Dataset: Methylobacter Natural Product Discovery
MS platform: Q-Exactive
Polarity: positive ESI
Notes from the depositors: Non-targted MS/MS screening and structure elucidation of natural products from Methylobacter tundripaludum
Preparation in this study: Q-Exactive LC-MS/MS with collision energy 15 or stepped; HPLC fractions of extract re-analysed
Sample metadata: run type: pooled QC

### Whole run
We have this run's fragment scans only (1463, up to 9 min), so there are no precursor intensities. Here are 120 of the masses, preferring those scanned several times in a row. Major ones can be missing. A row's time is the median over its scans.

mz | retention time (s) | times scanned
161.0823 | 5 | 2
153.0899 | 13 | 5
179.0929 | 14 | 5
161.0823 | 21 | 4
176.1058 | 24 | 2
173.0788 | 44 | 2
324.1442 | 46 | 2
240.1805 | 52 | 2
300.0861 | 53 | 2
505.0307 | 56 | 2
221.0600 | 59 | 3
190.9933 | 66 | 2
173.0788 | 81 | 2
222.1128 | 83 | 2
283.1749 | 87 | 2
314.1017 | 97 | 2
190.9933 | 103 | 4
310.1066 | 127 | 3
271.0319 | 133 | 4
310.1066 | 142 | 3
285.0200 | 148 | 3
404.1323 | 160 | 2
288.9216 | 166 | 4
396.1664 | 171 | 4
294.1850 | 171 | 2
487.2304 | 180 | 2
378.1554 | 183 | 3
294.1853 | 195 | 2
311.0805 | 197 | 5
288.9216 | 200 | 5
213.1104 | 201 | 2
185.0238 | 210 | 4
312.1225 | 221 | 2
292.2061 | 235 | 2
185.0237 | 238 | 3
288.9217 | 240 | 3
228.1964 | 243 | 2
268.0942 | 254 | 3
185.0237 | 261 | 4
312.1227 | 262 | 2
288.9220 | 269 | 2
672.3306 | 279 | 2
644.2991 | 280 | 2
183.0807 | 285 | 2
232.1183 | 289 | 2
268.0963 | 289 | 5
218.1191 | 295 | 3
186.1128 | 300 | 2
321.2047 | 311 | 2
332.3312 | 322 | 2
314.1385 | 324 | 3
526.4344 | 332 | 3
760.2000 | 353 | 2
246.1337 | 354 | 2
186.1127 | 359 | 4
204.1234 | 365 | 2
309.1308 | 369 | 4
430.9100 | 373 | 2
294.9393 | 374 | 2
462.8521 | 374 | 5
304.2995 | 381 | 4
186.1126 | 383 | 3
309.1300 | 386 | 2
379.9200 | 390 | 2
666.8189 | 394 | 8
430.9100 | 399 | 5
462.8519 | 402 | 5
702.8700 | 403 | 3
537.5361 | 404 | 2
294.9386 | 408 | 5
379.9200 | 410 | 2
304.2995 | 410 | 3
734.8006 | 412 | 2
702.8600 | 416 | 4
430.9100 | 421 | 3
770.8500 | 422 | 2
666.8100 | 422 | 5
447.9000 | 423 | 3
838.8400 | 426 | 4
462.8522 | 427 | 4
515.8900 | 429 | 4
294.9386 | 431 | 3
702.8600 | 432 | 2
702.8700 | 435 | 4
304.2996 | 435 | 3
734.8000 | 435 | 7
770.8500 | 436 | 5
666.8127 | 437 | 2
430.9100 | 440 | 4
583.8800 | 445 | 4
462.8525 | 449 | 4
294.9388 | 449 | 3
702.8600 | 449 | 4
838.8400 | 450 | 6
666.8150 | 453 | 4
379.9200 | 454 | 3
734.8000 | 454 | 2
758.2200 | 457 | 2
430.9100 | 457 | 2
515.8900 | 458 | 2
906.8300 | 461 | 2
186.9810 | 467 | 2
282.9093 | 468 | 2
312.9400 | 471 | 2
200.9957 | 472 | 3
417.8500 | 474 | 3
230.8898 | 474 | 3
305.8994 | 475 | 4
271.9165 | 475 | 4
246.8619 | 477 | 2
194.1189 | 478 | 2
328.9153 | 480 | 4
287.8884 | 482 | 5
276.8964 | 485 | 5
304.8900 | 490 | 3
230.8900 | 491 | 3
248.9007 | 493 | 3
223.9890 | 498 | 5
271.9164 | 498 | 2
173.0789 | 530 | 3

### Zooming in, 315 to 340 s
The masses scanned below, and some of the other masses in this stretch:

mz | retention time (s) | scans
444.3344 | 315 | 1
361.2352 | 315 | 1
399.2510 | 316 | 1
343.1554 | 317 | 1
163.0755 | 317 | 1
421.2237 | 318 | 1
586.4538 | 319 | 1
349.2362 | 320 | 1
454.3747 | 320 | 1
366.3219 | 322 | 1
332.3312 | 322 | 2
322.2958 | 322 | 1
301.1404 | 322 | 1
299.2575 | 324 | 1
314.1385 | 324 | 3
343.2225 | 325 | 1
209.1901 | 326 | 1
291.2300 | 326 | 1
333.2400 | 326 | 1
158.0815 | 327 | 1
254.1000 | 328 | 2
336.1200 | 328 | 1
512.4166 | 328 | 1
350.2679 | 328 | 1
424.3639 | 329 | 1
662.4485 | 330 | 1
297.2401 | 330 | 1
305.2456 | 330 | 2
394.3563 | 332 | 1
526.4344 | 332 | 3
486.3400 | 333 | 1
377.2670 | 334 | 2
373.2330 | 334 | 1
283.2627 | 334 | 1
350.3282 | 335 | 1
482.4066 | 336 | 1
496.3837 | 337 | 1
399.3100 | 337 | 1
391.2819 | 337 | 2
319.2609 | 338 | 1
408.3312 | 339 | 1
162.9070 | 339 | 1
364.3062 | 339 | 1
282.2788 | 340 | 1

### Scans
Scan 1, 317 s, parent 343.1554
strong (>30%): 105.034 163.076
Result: Assigned product ions: 163.076 C10H11O2+, 105.034 C7H5O+. Tentatively Di(propylene glycol) dibenzoate, CC(COCC(C)OC(=O)c1ccccc1)OC(=O)c1ccccc1 (C20H22O5, [M+H]+). Confidence 0.60. Likely class: Benzene and substituted derivatives.
Possible structures for C20H22O5 [M+H]+ (probability): Di(propylene glycol) dibenzoate, CC(COCC(C)OC(=O)c1ccccc1)OC(=O)c1ccccc1: 60%; 2-(2-benzoyloxypropoxy)propyl benzoate, CC(COC(=O)c1ccccc1)OCC(C)OC(=O)c1ccccc1: 11%; 3-(3-benzoyloxypropoxy)propyl benzoate, O=C(OCCCOCCCOC(=O)c1ccccc1)c1ccccc1: 10%; 2-(1-benzoyloxypropan-2-yloxy)propyl benzoate, CC(COC(=O)c1ccccc1)OC(C)COC(=O)c1ccccc1: 9%; other: 10%

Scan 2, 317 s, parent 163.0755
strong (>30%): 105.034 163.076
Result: Ion formula C10H11O2+; adduct and structure open. Possibly formed in the source. Confidence 0.99.

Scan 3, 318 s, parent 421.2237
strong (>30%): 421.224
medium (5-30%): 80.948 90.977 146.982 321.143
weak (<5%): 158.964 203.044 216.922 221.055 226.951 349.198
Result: Best ion formula, uncertain: C18H38NaO7S+. The call may need more than this one scan.

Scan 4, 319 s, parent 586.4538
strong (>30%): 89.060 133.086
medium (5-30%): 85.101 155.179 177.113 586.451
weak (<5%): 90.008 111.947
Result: Tentatively CCCCCCCCCCCOCCOCCOCCOCCOCCOCCOCCOCCOCCO or a related isomer (C29H60O10, [M+NH4]+). Confidence 0.69. Likely class: Organooxygen compounds.

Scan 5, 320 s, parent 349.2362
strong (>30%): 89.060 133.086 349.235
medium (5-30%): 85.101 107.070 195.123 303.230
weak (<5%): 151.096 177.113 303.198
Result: Best ion formula, uncertain: C19H34NaO4+. Confidence 0.56.

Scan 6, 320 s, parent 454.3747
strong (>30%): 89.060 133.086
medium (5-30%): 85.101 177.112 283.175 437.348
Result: Assigned product ions: 437.348 C23H49O7+, 283.175 C12H27O7+, 133.086 C6H13O3+, 89.060 C4H9O2+. Tentatively CCCCCCCCCCCOCCOCCOCCOCCOCCOCCO or a related isomer (C23H48O7, [M+NH4]+). Confidence 0.65. Likely class: Organooxygen compounds.

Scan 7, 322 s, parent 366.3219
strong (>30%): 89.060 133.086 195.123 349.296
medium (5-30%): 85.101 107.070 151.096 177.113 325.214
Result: Ion C19H44NO5+, likely [M+NH4]+ of C19H40O5; structure open. Confidence 0.99. Likely class: Organooxygen compounds.
Possible structures for C19H40O5 [M+NH4]+ (probability): 2-[2-[2-(2-undecoxyethoxy)ethoxy]ethoxy]ethanol, CCCCCCCCCCCOCCOCCOCCOCCO: 49%; other: 51%

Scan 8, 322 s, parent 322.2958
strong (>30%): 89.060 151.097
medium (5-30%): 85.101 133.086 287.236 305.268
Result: Tentatively 2-[2-(2-undecoxyethoxy)ethoxy]ethanol, CCCCCCCCCCCOCCOCCOCCO or a related isomer (C17H36O4, [M+NH4]+). Confidence 0.69. Likely class: Organooxygen compounds.

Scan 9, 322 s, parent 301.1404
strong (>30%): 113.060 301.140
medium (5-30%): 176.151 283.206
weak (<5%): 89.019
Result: Best ion formula, uncertain: C16H22NaO4+. Confidence 0.69.

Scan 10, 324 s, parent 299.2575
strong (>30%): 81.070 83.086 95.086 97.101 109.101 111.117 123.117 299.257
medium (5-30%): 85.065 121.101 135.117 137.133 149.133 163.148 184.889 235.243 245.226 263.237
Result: Assigned product ions: 109.101 C8H13+, 95.086 C7H11+, 83.086 C6H11+, 81.070 C6H9+. Best ion formula, uncertain: C18H35O3+. Confidence 0.78.

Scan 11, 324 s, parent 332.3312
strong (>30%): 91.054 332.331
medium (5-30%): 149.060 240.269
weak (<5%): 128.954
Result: Ion formula C23H42N+; adduct and structure open. Confidence 1.00. Likely class: Benzene and substituted derivatives.

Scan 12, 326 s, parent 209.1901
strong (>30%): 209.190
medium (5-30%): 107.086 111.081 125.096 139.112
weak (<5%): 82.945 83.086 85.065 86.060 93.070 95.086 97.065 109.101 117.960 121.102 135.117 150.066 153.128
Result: Fragments: 139.112 C9H15O+, 135.117 C10H15+, 125.096 C8H13O+, 111.081 C7H11O+, 107.086 C8H11+, 97.065 C6H9O+. Ion C14H25O+, likely [M+H]+ of C14H24O; structure open. Confidence 0.80.

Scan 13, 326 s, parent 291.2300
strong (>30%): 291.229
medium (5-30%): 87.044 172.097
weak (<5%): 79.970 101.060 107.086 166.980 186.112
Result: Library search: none. Formula: undetermined.

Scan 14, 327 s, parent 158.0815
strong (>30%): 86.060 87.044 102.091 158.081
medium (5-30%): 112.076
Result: Ion formula C7H12NO3+; adduct and structure open. Confidence 0.98.

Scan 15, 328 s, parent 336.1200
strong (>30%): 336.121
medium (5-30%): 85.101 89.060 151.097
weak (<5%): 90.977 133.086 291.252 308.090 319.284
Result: Fragments: 308.090 C16H15NNaO4+, 85.101 C6H13+. Best ion formula, uncertain: C18H19NNaO4+. Confidence 0.51.

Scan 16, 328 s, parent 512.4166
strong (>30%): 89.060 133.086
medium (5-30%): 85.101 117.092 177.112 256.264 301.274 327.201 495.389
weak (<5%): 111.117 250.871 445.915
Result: Tentatively Dodecylheptaglycol, CCCCCCCCCCCCOCCOCCOCCOCCOCCOCCOCCO or a related isomer (C26H54O8, [M+NH4]+). Confidence 0.69. Likely class: Organooxygen compounds.

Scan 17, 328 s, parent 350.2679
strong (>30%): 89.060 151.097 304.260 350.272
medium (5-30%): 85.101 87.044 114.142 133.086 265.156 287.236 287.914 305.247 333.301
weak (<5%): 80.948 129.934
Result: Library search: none. Formula: undetermined. Losses from the precursor: CH3NO to 305.247.

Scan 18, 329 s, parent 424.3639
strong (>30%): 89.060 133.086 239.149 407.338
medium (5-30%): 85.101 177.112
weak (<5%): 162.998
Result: Fragments: 407.338 C22H47O6+, 239.149 C10H23O6+, 85.101 C6H13+. Likely Laureth-5, CCCCCCCCCCCCOCCOCCOCCOCCOCCO or a close isomer (C22H46O6, [M+NH4]+). Confidence 0.81. Likely class: Organooxygen compounds.

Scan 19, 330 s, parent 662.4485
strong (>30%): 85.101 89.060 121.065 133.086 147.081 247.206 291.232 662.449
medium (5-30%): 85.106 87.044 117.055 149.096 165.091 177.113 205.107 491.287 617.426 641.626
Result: Tentatively CCCCCCCCCc1ccc(OCCOCCOCCOCCOCCOCCOCCOCCOCCC(=O)O)cc1 (C34H60O11, [M+NH4]+). Confidence 0.55.
Possible structures for C34H60O11 [M+NH4]+ (probability): CCCCCCCCCc1ccc(OCCOCCOCCOCCOCCOCCOCCOCCOCCC(=O)O)cc1: 55%; CCCCCCCCCc1ccc(OCCOCCOCCOCCOCCOCCOCCOCCOCC(=O)OC)cc1: 5%; CCCCCCCCc1ccc(OCCOCCOCCOCCOCCOCCOCCOCCOCCOCC=O)cc1: 3%; other: 37%

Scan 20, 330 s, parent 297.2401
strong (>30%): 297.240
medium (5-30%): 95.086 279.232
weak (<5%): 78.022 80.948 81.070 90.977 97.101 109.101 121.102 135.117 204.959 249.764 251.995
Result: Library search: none. Formula candidates: C16H34NaO3+, score 0.27.

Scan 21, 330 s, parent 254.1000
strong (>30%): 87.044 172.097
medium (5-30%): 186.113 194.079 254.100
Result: Tentatively 2-[acetyl(2-acetyloxyethyl)amino]ethyl acetate, CC(=O)OCCN(CCOC(C)=O)C(C)=O (C10H17NO5, [M+Na]+). Confidence 0.65. Likely class: Carboxylic acids and derivatives.
Possible structures for C10H17NO5 [M+Na]+ (probability): 2-[acetyl(2-acetyloxyethyl)amino]ethyl acetate, CC(=O)OCCN(CCOC(C)=O)C(C)=O: 65%; other: 35%

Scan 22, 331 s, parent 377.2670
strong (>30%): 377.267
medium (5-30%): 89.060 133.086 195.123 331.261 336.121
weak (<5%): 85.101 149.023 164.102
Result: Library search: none. Formula: undetermined. Losses from the precursor: CH2O2 to 331.261.

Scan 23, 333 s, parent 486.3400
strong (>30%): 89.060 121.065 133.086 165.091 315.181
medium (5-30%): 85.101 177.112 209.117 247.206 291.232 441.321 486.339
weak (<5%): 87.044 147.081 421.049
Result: Ion C26H48NO7+, likely [M+NH4]+ of C26H44O7; structure open. Confidence 0.75.
Possible structures for C26H44O7 [M+NH4]+ (probability): CCCCCCCCCc1ccc(OCCOCCOCCOCCOCCC(=O)O)cc1: 13%; other: 87%

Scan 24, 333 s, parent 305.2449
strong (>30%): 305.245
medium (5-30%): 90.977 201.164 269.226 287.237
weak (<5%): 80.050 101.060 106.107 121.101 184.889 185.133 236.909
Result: Ion formula C18H34NaO2+; adduct and structure open. Another ion of the same compound would help confirm this.

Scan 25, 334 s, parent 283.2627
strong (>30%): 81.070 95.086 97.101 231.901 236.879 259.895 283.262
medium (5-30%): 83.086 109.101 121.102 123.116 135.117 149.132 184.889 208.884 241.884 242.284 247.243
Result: Ion formula C18H35O2+; adduct and structure open. Confidence 1.00.

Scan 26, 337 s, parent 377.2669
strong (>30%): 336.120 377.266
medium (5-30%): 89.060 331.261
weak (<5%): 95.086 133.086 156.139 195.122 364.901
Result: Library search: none. Formula: undetermined. Losses from the precursor: CH2O2 to 331.261.

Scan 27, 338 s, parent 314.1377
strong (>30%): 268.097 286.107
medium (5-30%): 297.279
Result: Likely Coumarin 314, CCOC(=O)c1cc2cc3c4c(c2oc1=O)CCCN4CCC3 (C18H19NO4, [M+H]+). Confidence 0.89. Likely class: Coumarins and derivatives.
Possible structures for C18H19NO4 [M+H]+ (probability): Coumarin 314, CCOC(=O)c1cc2cc3c4c(c2oc1=O)CCCN4CCC3: 89%; other: 11%

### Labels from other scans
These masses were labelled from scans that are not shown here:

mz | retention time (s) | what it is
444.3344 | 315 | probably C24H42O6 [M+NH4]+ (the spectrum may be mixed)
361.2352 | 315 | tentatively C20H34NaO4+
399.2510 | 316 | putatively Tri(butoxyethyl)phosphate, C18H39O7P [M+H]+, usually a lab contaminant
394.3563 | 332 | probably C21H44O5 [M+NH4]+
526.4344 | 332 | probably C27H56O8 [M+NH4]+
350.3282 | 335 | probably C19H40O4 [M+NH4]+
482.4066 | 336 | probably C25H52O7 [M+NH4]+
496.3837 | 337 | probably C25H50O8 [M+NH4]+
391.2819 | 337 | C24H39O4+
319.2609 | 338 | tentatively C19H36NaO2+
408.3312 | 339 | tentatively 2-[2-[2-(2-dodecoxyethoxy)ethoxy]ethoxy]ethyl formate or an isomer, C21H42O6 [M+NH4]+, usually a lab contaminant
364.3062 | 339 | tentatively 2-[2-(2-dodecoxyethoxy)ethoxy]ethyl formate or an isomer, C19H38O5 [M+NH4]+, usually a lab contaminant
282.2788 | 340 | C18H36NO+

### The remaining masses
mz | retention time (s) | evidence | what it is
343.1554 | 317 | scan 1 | tentatively Di(propylene glycol) dibenzoate, C20H22O5 [M+H]+, usually a lab contaminant
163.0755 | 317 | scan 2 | C10H11O2+
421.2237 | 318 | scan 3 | tentatively C18H38NaO7S+
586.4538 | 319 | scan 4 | tentatively CCCCCCCCCCCOCCOCCOCCOCCOCCOCCOCCOCCOCCO or an isomer, C29H60O10 [M+NH4]+, usually a lab contaminant
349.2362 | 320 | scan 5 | tentatively C19H34NaO4+
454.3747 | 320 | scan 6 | tentatively CCCCCCCCCCCOCCOCCOCCOCCOCCOCCO or an isomer, C23H48O7 [M+NH4]+, usually a lab contaminant
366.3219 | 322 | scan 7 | probably C19H40O5 [M+NH4]+
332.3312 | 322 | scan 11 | C23H42N+
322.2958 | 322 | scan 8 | tentatively 2-[2-(2-undecoxyethoxy)ethoxy]ethanol or an isomer, C17H36O4 [M+NH4]+, usually a lab contaminant
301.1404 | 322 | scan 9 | tentatively C16H22NaO4+
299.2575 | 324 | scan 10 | tentatively C18H35O3+
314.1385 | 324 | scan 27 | likely Coumarin 314, C18H19NO4 [M+H]+, usually a lab contaminant
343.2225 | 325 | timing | probably [M+K]+ of the molecule that gives 322.2958 (tentatively 2-[2-(2-undecoxyethoxy)ethoxy]ethanol or an isomer), usually a lab contaminant
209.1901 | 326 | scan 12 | probably C14H24O [M+H]+
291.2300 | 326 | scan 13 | no label
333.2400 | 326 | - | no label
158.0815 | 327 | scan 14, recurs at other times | C7H12NO3+ (perhaps background, or a peak's tail)
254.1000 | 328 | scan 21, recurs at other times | tentatively 2-[acetyl(2-acetyloxyethyl)amino]ethyl acetate, C10H17NO5 [M+Na]+, usually a lab contaminant (perhaps background, or a peak's tail)
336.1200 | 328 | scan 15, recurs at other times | tentatively C18H19NNaO4+ (perhaps background, or a peak's tail)
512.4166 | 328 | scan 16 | tentatively Dodecylheptaglycol or an isomer, C26H54O8 [M+NH4]+, usually a lab contaminant
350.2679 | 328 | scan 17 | no label
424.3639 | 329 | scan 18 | likely Laureth-5 or an isomer, C22H46O6 [M+NH4]+, usually a lab contaminant
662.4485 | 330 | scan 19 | tentatively CCCCCCCCCc1ccc(OCCOCCOCCOCCOCCOCCOCCOCCOCCC(=O)O)cc1, C34H60O11 [M+NH4]+, usually a lab contaminant
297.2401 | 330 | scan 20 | no label
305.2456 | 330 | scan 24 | probably C18H34NaO2+
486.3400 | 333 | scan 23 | probably C26H44O7 [M+NH4]+
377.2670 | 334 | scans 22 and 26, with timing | probably [M+2Na-H]+ of the molecule that gives 350.3282 (C19H40O4)
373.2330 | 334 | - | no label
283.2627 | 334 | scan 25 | C18H35O2+
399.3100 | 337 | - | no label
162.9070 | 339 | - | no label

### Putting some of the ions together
- At 322 s, 2 masses probably come from one molecule, tentatively 2-[2-(2-undecoxyethoxy)ethoxy]ethanol or an isomer (C17H36O4), usually a lab contaminant: 322.2958 [M+NH4]+ and 343.2225 [M+K]+.
- At 335 s, 2 masses probably come from one molecule, C19H40O4: 350.3282 [M+NH4]+ and 377.2670 [M+2Na-H]+.